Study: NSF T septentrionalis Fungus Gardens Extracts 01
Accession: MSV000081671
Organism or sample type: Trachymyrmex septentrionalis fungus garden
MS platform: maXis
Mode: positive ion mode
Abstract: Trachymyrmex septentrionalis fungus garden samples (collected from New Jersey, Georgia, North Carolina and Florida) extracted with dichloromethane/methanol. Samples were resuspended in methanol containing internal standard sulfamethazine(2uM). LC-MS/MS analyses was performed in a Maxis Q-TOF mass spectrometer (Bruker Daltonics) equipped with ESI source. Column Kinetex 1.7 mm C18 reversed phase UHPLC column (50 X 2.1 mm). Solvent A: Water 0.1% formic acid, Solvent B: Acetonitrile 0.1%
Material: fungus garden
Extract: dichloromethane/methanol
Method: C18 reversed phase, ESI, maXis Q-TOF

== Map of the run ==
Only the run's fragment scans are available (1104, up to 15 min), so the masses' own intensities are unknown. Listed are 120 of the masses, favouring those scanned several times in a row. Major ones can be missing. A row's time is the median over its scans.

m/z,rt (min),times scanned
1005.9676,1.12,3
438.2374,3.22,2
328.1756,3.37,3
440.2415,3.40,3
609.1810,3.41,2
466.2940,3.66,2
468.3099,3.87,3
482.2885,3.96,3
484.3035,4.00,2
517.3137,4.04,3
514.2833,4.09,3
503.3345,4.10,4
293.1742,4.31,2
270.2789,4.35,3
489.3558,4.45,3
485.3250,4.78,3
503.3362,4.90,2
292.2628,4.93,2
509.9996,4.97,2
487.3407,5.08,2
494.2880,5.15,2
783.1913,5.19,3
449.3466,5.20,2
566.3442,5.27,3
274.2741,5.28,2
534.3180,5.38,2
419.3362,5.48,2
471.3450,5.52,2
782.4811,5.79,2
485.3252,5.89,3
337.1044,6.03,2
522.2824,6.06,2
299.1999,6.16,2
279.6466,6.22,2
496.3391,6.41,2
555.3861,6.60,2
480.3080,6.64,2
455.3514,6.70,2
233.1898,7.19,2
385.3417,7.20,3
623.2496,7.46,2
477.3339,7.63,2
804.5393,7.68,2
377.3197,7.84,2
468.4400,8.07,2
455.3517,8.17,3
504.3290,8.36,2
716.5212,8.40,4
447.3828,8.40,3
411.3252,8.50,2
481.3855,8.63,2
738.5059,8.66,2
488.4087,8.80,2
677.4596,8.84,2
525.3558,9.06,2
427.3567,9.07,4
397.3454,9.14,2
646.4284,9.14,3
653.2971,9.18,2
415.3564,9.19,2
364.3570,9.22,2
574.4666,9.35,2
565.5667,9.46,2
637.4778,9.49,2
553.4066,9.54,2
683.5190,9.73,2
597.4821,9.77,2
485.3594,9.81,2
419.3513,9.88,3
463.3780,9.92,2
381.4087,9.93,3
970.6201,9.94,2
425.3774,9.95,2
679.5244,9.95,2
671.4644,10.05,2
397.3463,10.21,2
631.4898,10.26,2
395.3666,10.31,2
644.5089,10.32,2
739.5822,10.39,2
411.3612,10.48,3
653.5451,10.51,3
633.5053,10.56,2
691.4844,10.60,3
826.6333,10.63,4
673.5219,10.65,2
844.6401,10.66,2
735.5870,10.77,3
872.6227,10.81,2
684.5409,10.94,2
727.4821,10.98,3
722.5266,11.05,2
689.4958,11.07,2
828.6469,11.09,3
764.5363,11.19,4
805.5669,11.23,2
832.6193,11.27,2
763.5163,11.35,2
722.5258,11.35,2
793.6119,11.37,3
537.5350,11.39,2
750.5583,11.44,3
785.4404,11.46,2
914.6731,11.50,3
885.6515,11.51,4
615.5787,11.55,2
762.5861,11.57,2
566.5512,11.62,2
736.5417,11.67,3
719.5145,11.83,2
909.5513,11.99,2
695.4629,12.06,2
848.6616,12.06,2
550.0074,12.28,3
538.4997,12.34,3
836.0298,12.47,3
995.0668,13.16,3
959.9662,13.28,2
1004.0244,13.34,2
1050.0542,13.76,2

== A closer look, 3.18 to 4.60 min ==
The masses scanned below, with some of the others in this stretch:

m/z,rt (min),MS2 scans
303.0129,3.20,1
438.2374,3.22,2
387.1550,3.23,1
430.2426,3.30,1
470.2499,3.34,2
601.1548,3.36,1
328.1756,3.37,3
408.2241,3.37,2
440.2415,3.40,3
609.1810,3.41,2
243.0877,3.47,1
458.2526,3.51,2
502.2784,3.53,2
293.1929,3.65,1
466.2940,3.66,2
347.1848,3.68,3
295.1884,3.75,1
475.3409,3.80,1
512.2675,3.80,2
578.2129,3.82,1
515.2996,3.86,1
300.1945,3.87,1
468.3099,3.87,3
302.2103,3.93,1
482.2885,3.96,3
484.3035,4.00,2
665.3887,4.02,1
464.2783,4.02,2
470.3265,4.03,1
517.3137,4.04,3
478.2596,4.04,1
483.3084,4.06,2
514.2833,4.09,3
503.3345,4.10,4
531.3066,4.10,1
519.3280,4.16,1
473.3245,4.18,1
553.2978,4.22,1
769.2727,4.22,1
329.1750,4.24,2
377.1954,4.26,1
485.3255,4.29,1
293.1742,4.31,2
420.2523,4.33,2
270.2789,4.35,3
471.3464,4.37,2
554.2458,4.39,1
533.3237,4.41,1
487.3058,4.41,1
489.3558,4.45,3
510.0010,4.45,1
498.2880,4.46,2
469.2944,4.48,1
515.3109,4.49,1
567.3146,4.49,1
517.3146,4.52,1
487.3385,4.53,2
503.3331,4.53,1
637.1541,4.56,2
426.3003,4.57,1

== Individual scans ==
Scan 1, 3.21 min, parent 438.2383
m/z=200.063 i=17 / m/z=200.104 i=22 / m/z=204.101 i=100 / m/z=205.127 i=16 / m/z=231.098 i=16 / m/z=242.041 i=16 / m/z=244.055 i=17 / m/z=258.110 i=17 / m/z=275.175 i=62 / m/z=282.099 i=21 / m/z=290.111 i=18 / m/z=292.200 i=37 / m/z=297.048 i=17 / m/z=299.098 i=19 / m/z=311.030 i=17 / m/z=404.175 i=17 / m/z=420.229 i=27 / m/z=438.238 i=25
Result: Tentatively Dicoumaroyl Spermidine, O=C(C=Cc1ccc(O)cc1)NCCCCNCCCNC(=O)C=Cc1ccc(O)cc1 or a related isomer (C25H31N3O4, [M+H]+).

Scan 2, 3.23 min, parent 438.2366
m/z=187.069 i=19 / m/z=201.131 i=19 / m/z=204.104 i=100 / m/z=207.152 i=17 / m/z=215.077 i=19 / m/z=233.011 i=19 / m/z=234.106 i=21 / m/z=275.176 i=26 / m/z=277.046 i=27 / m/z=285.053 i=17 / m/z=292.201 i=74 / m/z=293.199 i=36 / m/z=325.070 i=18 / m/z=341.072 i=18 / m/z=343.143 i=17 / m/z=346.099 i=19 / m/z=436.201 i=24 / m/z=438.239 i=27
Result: Best ion formula, uncertain: C25H32N3O4+. This scan alone may not settle the call.

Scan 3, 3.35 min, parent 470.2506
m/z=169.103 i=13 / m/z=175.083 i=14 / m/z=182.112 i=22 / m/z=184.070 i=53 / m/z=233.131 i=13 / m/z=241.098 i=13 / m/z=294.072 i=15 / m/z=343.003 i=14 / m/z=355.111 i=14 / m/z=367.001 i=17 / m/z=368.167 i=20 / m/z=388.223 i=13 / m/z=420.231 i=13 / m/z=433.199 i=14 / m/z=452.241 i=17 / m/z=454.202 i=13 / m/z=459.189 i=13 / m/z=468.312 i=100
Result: Precursor loses H2O to 452.241.

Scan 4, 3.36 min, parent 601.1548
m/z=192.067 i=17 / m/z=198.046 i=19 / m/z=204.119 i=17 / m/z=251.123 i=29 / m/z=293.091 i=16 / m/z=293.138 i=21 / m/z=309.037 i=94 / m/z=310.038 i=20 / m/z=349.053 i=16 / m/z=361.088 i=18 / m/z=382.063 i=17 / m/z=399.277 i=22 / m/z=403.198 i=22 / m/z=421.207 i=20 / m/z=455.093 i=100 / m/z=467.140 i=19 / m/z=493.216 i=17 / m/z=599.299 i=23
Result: Best ion formula, uncertain: C27H30NaO14+. This scan alone may not settle the call.

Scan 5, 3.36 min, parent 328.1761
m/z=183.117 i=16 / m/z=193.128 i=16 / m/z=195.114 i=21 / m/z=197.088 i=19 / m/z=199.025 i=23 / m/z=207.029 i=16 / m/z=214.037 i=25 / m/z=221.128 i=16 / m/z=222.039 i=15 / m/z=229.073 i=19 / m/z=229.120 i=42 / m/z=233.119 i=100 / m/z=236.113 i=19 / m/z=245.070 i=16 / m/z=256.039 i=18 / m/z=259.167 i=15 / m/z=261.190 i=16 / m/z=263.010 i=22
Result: Best ion formula, uncertain: C16H26NO6+. This scan alone may not settle the call. Much of the strong signal is not assigned to this ion.

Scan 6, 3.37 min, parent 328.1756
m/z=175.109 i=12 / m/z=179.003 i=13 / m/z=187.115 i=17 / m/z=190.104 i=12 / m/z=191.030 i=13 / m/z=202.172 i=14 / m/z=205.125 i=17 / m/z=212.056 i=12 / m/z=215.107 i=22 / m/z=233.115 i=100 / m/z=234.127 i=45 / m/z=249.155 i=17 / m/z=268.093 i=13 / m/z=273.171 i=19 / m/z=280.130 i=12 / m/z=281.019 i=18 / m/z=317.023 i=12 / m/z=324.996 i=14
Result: Best ion formula, uncertain: C16H26NO6+. This scan alone may not settle the call.

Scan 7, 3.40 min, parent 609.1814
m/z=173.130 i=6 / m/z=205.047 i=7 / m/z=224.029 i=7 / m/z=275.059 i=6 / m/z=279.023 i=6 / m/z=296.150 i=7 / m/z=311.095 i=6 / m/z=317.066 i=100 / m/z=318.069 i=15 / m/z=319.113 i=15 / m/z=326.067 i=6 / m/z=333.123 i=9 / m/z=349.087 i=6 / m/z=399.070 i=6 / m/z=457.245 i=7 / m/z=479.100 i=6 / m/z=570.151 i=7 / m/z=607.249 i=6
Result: Composition C28H33O15+; not identified further. This scan alone may not settle the call.
Peak assignments: 399.070: C20H15O9+; 317.066: C16H13O7+

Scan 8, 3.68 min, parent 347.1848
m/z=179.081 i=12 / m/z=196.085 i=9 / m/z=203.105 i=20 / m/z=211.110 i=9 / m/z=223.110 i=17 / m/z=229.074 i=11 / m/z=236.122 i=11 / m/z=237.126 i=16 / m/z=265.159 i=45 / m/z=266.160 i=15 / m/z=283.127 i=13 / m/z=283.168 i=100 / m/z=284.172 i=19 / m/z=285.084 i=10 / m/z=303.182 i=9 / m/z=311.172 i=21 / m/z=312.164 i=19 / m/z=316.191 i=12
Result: C20H27O5+; most likely C20H26O5 as [M+H]+. No structure assigned.

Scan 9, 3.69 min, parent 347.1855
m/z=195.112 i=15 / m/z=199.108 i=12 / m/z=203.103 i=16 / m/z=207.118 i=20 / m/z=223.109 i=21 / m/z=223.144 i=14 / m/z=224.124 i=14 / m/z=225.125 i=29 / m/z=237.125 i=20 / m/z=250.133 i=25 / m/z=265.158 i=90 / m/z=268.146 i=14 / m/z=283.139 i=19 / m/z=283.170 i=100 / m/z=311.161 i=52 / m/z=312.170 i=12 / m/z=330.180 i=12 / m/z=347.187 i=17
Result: Composition C20H27O5+; not identified further.

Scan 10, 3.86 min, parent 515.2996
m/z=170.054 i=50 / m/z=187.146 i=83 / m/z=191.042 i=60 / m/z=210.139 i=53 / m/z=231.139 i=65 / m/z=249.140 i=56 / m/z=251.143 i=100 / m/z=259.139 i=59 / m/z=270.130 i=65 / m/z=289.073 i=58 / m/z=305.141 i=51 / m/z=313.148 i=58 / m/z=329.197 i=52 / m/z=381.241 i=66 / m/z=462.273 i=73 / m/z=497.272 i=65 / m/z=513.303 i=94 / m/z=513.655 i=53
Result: Best ion formula, uncertain: C30H43O7+. This ion alone may not settle the call. Much of the strong signal is not assigned to this ion.

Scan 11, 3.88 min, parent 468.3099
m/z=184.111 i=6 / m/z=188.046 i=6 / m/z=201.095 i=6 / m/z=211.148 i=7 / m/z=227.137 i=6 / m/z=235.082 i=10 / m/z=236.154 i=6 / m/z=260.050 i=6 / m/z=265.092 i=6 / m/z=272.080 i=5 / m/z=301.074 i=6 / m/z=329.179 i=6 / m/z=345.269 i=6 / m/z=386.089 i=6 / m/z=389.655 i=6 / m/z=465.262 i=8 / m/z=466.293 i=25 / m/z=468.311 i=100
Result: Best ion formula, uncertain: C29H42NO4+.

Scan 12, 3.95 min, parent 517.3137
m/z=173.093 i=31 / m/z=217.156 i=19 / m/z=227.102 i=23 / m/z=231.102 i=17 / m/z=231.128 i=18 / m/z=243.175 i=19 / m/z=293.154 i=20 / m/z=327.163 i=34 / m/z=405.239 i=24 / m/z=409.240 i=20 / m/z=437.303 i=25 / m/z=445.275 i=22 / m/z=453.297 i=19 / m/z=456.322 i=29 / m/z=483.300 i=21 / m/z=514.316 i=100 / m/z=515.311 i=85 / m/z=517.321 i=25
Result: Best ion formula, uncertain: C30H45O7+. This scan alone may not settle the call. Much of the strong signal is not assigned to this ion.

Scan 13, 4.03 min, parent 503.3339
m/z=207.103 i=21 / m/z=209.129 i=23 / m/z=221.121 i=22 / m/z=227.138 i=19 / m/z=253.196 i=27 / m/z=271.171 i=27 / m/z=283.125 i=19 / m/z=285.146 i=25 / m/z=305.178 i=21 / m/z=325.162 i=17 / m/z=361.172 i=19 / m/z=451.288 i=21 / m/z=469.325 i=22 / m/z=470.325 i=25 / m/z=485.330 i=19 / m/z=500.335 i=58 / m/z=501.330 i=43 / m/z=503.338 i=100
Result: Best ion formula, uncertain: C30H47O6+. This scan alone may not settle the call. Much of the strong signal is not assigned to this ion.

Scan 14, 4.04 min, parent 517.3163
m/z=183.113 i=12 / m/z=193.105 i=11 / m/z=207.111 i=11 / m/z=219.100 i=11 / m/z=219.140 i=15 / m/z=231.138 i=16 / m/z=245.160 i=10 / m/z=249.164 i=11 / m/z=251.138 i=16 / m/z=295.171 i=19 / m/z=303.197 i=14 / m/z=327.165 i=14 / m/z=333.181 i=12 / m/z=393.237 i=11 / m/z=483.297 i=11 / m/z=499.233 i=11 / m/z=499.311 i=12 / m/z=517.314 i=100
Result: Composition C30H45O7+; not identified further. This scan alone may not settle the call.

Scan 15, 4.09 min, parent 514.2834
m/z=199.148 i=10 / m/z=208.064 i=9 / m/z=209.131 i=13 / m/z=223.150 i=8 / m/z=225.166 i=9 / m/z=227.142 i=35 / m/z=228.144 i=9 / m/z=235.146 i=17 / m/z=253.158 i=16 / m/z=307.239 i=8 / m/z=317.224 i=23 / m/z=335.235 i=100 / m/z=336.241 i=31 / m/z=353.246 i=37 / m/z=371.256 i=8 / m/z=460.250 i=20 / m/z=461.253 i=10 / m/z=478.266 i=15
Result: [M+H]+ of C26H43NO7S; best candidate, uncertain: 7-oxo-taurodeoxycholate, CC(CCC(=O)NCCS(=O)(=O)O)C1CCC2C3C(=O)CC4CC(O)CCC4(C)C3CC(O)C12C. Class: Steroids and steroid derivatives.
Structure candidates for C26H43NO7S [M+H]+, most likely first: 0.68 7-oxo-taurodeoxycholate, CC(CCC(=O)NCCS(=O)(=O)O)C1CCC2C3C(=O)CC4CC(O)CCC4(C)C3CC(O)C12C; 0.32 something else
Peak assignments: 460.250: C26H38NO4S+ loss of 3 H2O; 371.256: C24H35O3+; 353.246: C24H33O2+; 335.235: C24H31O+; 253.158: C18H21O+; 227.142: C16H19O+; 208.064: C7H14NO4S+; 199.148: C15H19+

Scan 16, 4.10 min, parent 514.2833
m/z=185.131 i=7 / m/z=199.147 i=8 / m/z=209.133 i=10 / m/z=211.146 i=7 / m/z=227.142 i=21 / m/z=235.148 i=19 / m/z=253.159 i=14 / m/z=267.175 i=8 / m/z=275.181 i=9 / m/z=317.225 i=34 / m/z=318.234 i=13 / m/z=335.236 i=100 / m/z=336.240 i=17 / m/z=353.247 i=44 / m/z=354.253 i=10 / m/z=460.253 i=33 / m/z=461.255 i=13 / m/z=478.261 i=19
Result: [M+H]+ of C26H43NO7S; best candidate, uncertain: 7-oxo-taurodeoxycholate, CC(CCC(=O)NCCS(=O)(=O)O)C1CCC2C3C(=O)CC4CC(O)CCC4(C)C3CC(O)C12C. Class: Steroids and steroid derivatives.
Structure candidates for C26H43NO7S [M+H]+, most likely first: 0.68 7-oxo-taurodeoxycholate, CC(CCC(=O)NCCS(=O)(=O)O)C1CCC2C3C(=O)CC4CC(O)CCC4(C)C3CC(O)C12C; 0.32 something else
Peak assignments: 478.261: C26H40NO5S+ loss of 2 H2O; 460.253: C26H38NO4S+ loss of 3 H2O; 353.247: C24H33O2+; 335.236: C24H31O+; 318.234: C24H30+•; 317.225: C24H29+; 267.175: C19H23O+; 253.159: C18H21O+; 235.148: C18H19+; 227.142: C16H19O+; 209.133: C16H17+; 199.147: C15H19+

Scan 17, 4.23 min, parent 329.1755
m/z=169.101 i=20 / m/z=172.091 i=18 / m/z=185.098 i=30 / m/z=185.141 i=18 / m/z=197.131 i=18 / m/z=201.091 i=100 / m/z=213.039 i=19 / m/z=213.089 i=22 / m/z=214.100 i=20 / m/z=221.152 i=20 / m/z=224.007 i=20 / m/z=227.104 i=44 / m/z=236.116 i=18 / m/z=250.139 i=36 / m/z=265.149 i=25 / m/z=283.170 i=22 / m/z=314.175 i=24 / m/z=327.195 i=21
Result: Composition C20H25O4+; not identified further. This scan alone may not settle the call. Much of the strong signal is not assigned to this ion.

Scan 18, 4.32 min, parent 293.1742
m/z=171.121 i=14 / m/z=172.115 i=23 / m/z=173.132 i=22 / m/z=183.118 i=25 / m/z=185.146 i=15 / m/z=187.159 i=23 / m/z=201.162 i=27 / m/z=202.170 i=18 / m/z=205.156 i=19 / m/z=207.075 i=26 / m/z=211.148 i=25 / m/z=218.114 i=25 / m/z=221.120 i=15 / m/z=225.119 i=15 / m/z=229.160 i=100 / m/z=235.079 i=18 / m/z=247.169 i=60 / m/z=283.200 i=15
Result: Composition C17H25O4+; not identified further. Much of the strong signal is not assigned to this ion.

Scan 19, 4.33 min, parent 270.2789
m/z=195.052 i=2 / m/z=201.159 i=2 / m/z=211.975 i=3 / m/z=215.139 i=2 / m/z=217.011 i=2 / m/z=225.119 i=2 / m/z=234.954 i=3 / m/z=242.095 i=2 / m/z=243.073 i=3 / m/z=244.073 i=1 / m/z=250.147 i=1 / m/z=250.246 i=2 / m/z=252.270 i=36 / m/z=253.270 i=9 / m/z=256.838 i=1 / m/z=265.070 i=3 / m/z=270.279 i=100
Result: Best ion formula, uncertain: C17H36NO+. This scan alone may not settle the call.

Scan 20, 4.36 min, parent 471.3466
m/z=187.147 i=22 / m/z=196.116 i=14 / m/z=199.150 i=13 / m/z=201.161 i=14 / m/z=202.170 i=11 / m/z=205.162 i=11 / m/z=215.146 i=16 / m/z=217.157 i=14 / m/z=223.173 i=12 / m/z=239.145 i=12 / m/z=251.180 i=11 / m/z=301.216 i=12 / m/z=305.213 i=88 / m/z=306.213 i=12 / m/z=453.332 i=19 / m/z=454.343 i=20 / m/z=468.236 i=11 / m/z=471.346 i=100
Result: Composition C30H47O4+; not identified further.

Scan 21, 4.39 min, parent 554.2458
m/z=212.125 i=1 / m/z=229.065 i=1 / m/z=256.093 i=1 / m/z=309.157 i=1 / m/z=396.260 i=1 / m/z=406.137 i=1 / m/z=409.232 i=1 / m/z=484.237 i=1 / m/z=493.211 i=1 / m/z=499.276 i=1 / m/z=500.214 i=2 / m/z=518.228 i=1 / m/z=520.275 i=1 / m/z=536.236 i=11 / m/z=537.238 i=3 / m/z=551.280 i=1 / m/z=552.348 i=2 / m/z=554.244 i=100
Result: Precursor loses H2O to 536.236, 3 H2O to 500.214.

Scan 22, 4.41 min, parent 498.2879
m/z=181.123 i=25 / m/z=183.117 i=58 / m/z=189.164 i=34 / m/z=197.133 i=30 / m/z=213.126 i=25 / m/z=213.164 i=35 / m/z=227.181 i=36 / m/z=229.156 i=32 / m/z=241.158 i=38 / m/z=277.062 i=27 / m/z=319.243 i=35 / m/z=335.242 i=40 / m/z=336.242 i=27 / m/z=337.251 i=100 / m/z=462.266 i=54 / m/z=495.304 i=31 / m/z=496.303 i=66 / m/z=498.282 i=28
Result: Best ion formula, uncertain: C26H44NO6S+.
Peak assignments: 462.266: C26H40NO4S+ loss of 2 H2O; 337.251: C24H33O+; 335.242: C17H35O6+; 319.243: C24H31+; 277.062: C10H15NO6S+•; 241.158: C17H21O+; 213.164: C16H21+; 213.126: C15H17O+; 197.133: C15H17+; 189.164: C14H21+; 183.117: C14H15+; 181.123: C11H17O2+

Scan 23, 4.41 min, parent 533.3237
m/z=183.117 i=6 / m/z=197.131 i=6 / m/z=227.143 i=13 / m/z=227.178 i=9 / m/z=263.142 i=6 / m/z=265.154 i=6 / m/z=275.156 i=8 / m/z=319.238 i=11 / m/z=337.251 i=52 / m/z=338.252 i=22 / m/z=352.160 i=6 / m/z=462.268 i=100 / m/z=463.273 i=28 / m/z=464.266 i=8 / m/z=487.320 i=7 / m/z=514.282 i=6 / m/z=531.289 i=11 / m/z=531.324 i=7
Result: Likely Taurocholic acid, CC(CCC(=O)NCCS(=O)(=O)O)C1CCC2C3C(O)CC4CC(O)CCC4(C)C3CC(O)C12C or a close isomer (C26H45NO7S, [M+NH4]+).
Structure candidates for C26H45NO7S [M+NH4]+, most likely first: 0.45 Taurocholic acid, CC(CCC(=O)NCCS(=O)(=O)O)C1CCC2C3C(O)CC4CC(O)CCC4(C)C3CC(O)C12C; 0.04 CC(CCC(=O)NCCS(=O)(=O)O)C1CCC2C3(O)CCC4CC(O)CCC4(C)C3CC(O)C12C; 0.51 something else
Peak assignments: 487.320: C25H47N2O5S+ loss of CH2O2; 464.266: C22H42NO7S+ loss of C4H7N; 462.268: C26H40NO4S+; 319.238: C19H31N2O2+; 265.154: C14H21N2O3+; 227.143: C16H19O+; 183.117: C14H15+

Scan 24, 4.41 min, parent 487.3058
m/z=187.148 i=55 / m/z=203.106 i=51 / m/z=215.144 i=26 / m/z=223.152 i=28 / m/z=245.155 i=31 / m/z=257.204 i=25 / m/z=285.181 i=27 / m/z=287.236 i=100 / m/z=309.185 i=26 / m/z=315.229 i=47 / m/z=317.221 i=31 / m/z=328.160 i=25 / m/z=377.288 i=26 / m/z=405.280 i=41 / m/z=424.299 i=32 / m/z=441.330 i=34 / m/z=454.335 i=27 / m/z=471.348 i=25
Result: Best ion formula, uncertain: C29H43O6+.

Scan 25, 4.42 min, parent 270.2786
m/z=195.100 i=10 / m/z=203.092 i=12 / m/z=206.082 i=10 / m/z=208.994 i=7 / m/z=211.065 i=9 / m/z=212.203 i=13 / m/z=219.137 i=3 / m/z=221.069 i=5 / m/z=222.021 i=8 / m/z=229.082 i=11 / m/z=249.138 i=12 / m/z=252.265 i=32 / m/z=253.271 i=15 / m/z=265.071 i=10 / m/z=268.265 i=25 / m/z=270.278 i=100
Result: Best ion formula, uncertain: C17H36NO+. This scan alone may not settle the call.

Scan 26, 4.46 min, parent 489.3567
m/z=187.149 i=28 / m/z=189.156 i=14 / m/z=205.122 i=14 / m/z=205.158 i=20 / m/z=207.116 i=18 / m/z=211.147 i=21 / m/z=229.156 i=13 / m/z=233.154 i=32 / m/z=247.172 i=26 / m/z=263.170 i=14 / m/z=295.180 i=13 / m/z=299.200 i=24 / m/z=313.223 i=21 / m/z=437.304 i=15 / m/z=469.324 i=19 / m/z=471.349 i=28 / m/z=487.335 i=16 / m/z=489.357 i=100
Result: Composition C30H49O5+; not identified further.

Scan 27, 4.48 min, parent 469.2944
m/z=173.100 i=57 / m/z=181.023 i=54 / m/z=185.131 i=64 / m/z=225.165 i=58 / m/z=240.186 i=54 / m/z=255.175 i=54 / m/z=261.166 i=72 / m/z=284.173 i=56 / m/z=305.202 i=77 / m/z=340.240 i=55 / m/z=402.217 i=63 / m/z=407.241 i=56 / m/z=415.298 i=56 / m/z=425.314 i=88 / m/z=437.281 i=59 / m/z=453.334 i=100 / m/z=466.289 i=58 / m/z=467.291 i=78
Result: Best ion formula, uncertain: C29H41O5+. This ion alone may not settle the call.

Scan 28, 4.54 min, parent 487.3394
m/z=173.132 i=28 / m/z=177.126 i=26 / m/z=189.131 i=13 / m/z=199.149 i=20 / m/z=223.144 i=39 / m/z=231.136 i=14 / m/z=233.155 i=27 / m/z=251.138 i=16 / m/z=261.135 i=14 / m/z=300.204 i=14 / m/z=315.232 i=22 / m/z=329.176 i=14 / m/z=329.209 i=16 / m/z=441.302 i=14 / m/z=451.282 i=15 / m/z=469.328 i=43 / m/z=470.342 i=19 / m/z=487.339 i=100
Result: Best ion formula, uncertain: C30H47O5+. This scan alone may not settle the call.

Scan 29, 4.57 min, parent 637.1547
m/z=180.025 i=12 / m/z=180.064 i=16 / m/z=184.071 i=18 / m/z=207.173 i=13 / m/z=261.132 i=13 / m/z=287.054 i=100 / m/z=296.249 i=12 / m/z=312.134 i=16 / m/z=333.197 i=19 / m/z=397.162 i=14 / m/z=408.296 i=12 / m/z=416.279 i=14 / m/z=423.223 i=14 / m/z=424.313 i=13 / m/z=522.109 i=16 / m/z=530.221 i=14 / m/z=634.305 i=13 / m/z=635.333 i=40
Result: Best ion formula, uncertain: C32H29O14+. This scan alone may not settle the call.

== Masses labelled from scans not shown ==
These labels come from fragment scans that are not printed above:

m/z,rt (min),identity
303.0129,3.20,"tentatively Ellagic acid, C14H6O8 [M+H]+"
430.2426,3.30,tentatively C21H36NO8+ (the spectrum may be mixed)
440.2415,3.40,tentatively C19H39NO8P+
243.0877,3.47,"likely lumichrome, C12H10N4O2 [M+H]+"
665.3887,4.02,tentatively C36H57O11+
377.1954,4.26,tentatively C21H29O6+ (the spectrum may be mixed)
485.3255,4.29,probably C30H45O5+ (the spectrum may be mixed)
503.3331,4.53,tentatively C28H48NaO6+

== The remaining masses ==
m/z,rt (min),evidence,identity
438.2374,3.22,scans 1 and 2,"tentatively Dicoumaroyl Spermidine or an isomer, C25H31N3O4 [M+H]+"
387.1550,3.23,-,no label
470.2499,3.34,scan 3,no label
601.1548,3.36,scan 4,tentatively C27H30NaO14+
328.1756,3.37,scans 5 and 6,tentatively C16H26NO6+ (the spectrum may be mixed)
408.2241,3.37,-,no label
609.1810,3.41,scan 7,probably C28H33O15+
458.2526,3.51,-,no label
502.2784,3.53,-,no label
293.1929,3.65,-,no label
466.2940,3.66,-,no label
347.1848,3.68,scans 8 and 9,probably C20H26O5 [M+H]+
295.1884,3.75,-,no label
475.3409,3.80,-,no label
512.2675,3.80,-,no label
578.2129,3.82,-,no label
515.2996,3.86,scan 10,tentatively C30H43O7+ (the spectrum may be mixed)
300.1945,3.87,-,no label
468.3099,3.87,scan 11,tentatively C29H42NO4+
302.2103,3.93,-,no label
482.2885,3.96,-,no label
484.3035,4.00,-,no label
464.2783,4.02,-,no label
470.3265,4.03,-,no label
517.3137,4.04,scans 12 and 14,tentatively C30H45O7+ (the spectrum may be mixed)
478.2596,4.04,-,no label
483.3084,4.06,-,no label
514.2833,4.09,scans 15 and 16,"tentatively 7-oxo-taurodeoxycholate, C26H43NO7S [M+H]+"
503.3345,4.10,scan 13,tentatively C30H47O6+ (the spectrum may be mixed)
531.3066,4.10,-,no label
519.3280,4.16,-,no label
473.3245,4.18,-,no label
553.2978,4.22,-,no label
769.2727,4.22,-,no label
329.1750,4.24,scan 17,probably C20H25O4+ (the spectrum may be mixed)
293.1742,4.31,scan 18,probably C17H25O4+ (the spectrum may be mixed)
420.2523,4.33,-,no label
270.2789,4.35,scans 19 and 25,tentatively C17H36NO+
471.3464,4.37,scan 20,probably C30H47O4+
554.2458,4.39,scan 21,no label
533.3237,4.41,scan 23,"likely Taurocholic acid or an isomer, C26H45NO7S [M+NH4]+"
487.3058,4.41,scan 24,tentatively C29H43O6+
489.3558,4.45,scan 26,probably C30H49O5+
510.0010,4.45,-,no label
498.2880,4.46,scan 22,tentatively C26H44NO6S+
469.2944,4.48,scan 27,tentatively C29H41O5+
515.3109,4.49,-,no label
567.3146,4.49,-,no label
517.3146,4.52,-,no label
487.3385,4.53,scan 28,tentatively C30H47O5+
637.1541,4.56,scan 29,tentatively C32H29O14+
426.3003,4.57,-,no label